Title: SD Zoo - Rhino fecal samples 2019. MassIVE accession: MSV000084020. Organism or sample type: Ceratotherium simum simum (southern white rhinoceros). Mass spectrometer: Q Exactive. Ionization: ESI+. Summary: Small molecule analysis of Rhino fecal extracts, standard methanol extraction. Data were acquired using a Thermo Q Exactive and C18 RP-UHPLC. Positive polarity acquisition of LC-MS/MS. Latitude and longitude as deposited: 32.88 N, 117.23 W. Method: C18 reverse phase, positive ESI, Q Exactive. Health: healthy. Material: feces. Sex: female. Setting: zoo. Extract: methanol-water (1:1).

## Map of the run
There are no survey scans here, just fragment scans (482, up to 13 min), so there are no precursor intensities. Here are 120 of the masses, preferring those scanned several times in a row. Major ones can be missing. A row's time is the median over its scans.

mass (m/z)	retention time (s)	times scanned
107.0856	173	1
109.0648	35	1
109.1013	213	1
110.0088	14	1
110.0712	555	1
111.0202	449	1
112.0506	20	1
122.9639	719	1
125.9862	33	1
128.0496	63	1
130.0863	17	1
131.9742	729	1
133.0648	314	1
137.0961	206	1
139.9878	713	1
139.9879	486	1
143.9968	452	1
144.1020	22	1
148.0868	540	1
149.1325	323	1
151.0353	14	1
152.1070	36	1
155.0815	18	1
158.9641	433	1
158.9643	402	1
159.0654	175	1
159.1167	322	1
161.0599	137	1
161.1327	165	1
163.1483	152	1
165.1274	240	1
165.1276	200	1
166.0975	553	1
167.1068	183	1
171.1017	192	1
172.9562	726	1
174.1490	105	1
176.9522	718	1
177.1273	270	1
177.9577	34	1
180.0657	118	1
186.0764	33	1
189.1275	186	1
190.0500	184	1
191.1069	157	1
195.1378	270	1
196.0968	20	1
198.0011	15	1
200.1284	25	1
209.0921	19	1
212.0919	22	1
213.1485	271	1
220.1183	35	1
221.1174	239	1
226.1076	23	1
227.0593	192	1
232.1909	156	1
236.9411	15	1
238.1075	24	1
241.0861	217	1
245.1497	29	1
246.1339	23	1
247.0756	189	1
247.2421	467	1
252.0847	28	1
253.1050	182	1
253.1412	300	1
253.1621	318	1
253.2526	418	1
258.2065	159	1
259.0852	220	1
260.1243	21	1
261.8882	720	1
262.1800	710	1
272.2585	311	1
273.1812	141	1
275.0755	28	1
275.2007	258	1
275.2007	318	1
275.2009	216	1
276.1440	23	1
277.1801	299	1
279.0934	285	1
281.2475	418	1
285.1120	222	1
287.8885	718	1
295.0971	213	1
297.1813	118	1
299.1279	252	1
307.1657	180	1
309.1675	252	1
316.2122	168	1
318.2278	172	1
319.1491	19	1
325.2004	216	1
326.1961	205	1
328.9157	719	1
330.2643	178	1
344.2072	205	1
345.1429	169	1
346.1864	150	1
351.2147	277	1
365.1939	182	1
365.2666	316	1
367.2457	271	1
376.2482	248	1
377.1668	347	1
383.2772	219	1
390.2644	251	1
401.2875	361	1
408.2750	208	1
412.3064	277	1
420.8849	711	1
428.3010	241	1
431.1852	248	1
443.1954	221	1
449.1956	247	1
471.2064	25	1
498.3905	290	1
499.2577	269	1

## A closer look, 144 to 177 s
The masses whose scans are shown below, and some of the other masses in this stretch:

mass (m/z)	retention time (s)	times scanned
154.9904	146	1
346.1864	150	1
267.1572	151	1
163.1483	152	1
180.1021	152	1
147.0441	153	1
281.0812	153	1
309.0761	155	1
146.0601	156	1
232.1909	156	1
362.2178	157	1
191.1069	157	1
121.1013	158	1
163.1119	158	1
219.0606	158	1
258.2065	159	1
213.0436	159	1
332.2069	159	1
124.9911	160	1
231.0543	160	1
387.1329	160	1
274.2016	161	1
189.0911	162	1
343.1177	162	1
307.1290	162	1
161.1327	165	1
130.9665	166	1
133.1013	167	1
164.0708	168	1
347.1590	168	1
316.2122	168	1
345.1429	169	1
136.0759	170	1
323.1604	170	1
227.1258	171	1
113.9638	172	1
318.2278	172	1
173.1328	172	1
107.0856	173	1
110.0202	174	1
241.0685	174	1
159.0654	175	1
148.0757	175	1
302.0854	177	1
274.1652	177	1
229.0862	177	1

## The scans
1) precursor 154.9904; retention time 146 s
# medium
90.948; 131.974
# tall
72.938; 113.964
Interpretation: Reads as inorganic or metal-containing ion.

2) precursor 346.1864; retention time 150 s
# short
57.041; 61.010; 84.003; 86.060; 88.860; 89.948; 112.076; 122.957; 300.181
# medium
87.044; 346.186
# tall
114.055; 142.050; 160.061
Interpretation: Best ion formula, uncertain: C16H28NO7+. This spectrum alone may not be enough to confirm it.
Peak formulas, by exact mass:
  346.186 C16H28NO7+ (precursor)
  300.181 C15H26NO5+ loss of CH2O2
  160.061 C6H10NO4+ loss of C10H18O3
  87.044 C4H7O2+

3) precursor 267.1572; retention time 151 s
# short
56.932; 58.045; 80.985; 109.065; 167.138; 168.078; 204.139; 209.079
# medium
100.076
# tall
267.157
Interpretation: Best ion formula, uncertain: C13H24NaO4+. A better scan would help confirm this.

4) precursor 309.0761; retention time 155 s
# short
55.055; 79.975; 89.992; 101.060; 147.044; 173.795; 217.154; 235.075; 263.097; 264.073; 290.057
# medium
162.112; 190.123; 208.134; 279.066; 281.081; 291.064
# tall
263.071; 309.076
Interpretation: Ion C18H13O5+, likely [M+H]+ of C18H12O5; structure open.
Candidates for C18H12O5 [M+H]+, with the chance of each:
  4,9,11-trihydroxy-2-methyl-11H-benzo[b]fluorene-5,10-dione, Cc1cc(O)c2c(c1)C(O)C1=C2C(=O)c2cccc(O)c2C1=O: 0.06
  Lagumycin B, Cc1cc(O)c2c(c1)COC1=C2C(=O)c2cccc(O)c2C1=O: 0.05
  none of these: 0.89
Peak formulas, by exact mass:
  309.076 C18H13O5+ (precursor)
  281.081 C17H13O4+ loss of CO
  279.066 C17H11O4+ loss of CH2O
  263.071 C17H11O3+ loss of CH2O2
  235.075 C16H11O2+ loss of C2H2O3
  147.044 C9H7O2+ loss of C9H6O3

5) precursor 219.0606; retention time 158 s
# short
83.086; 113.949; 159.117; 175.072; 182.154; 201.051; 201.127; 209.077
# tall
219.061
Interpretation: Mass differences fit H2O to 201.051.

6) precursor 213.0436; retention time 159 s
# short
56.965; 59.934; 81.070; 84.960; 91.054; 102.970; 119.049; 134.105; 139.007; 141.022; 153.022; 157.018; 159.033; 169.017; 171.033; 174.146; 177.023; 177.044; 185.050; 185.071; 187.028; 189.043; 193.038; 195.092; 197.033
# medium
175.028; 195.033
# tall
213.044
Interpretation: Likely calcium adduct ion: CaC8H13O4+.

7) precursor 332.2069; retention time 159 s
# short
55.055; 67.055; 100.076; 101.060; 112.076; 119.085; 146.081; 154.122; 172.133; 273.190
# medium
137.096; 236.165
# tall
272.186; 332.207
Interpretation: Ion C16H30NO6+, likely [M+H]+ of C16H29NO6; structure open.
Peak formulas, by exact mass:
  332.207 C16H30NO6+ (precursor)
  272.186 C14H26NO4+ loss of C2H4O2
  236.165 C14H22NO2+
  172.133 C9H18NO2+ loss of C7H12O4
  146.081 C6H12NO3+ loss of C10H18O3
  137.096 C9H13O+ loss of C7H17NO5
  101.060 C5H9O2+
  100.076 C5H10NO+

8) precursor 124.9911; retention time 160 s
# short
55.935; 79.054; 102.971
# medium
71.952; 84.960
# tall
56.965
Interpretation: Reads as inorganic or metal-containing ion.

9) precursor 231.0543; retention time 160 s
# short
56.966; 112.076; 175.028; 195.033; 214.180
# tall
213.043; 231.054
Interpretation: Reads as metal adduct ion.

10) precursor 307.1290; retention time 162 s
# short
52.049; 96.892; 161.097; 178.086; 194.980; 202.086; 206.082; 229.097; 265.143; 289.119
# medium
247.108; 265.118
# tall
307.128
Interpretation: Ion C15H19N2O5+, likely [M+H]+ of C15H18N2O5; structure open.
Peak formulas, by exact mass:
  307.128 C15H19N2O5+ (precursor)
  289.119 C15H17N2O4+ loss of H2O
  265.118 C13H17N2O4+ loss of C2H2O
  247.108 C13H15N2O3+ loss of C2H4O2
  229.097 C13H13N2O2+ loss of C2H6O3
  206.082 C11H12NO3+ loss of C4H7NO2
  202.086 C12H12NO2+ loss of C3H7NO3
  178.086 C10H12NO2+ loss of C5H7NO3
  161.097 C11H13O+ loss of C4H6N2O4

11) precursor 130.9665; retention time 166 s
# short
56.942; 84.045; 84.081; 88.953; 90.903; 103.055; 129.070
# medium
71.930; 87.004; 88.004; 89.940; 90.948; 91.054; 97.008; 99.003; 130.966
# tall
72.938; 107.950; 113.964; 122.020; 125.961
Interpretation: Likely iron adduct ion: FeC2H5NO2+.

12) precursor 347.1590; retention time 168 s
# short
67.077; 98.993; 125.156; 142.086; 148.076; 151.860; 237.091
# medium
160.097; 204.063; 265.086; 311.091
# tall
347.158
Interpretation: Fragments with one fitting formula: 160.097 C7H14NO3+, 142.086 C7H12NO2+.

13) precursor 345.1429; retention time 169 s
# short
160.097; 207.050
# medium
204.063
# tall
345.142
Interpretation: Ion formula C16H22N2NaO5+; adduct and structure open. A better scan would help confirm this.
Peak formulas, by exact mass:
  345.142 C16H22N2NaO5+ (precursor)
  207.050 C8H10NNaO4+•
  204.063 C9H11NNaO3+ loss of C7H11NO2
  160.097 C7H14NO3+ loss of C9H8NNaO2

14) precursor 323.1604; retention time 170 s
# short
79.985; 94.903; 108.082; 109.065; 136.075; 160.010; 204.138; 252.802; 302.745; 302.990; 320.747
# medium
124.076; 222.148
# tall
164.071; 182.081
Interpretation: Best ion formula, uncertain: C16H23N2O5+.
Peak formulas, by exact mass:
  222.148 C13H20NO2+ loss of C3H3NO3
  204.138 C13H18NO+ loss of C3H5NO4
  182.081 C9H12NO3+ loss of C7H11NO2
  164.071 C9H10NO2+ loss of C7H13NO3
  136.075 C8H10NO+ loss of C8H13NO4
  124.076 C7H10NO+ loss of C9H13NO4
  109.065 C7H9O+

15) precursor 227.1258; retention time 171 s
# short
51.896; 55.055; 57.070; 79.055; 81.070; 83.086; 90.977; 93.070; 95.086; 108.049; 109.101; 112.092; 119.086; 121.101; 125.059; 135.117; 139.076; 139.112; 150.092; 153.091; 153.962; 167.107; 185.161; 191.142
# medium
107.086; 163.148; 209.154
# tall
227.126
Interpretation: Best ion formula, uncertain: C10H20NaO4+. This spectrum alone may not be enough to confirm it.
Peak formulas, by exact mass:
  227.126 C10H20NaO4+ (precursor)
  167.107 C10H15O2+
  153.091 C9H13O2+
  139.112 C9H15O+
  139.076 C8H11O2+
  135.117 C10H15+
  125.059 C7H9O2+
  121.101 C9H13+
  119.086 C9H11+
  109.101 C8H13+
  107.086 C8H11+
  95.086 C7H11+
  93.070 C7H9+
  83.086 C6H11+ loss of C4H9NaO4
  81.070 C6H9+
  79.055 C6H7+
  57.070 C4H9+ loss of C6H11NaO4
  55.055 C4H7+ loss of C6H13NaO4

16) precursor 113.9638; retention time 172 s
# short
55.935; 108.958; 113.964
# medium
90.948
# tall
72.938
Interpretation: Likely iron adduct ion: FeC2H4NO+.

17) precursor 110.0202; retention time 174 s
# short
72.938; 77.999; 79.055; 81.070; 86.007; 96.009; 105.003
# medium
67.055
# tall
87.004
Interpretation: Reads as inorganic or metal-containing ion. A better scan would help confirm this.

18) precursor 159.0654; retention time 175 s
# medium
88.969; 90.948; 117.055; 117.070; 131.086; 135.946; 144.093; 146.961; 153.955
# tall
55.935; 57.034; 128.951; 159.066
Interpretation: Ion formula C7H11O4+; adduct and structure open. Possibly formed in the source.

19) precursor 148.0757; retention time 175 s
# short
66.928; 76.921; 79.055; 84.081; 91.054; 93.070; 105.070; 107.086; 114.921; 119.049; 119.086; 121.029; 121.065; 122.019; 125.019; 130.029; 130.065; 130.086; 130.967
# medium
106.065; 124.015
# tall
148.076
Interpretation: Ion formula C9H10NO+; adduct and structure open.

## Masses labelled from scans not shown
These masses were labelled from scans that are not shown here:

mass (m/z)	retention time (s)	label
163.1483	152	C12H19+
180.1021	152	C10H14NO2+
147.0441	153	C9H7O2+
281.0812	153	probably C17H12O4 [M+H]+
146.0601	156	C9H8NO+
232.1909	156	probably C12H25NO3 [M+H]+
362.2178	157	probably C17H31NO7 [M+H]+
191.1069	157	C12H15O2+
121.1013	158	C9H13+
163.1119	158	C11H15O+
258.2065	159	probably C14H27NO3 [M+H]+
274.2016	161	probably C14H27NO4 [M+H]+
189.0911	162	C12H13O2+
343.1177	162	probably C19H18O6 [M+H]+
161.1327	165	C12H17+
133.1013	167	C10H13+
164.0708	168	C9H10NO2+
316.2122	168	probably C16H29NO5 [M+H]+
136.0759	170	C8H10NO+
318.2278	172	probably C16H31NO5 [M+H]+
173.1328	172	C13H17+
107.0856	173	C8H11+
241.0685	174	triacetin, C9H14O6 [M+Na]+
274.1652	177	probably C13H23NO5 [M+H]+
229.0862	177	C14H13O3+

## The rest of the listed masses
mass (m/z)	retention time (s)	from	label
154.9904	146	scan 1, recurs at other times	probably an inorganic or metal-containing ion (perhaps background, or a peak's tail)
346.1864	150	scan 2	tentatively C16H28NO7+
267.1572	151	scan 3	tentatively C13H24NaO4+
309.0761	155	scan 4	probably C18H12O5 [M+H]+
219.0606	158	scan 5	unknown
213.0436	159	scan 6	probably a calcium adduct ion
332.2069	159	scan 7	probably C16H29NO6 [M+H]+
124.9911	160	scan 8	probably an inorganic or metal-containing ion
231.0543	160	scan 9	probably a metal adduct ion
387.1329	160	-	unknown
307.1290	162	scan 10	probably C15H18N2O5 [M+H]+
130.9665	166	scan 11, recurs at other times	probably an iron adduct ion (perhaps background, or a peak's tail)
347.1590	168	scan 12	unknown
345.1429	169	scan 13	probably C16H22N2NaO5+
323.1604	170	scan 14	tentatively C16H23N2O5+
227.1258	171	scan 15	tentatively C10H20NaO4+
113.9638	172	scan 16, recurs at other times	probably an iron adduct ion (perhaps background, or a peak's tail)
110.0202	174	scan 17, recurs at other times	probably an inorganic or metal-containing ion (perhaps background, or a peak's tail)
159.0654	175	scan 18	probably C7H11O4+
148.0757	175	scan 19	probably C9H10NO+
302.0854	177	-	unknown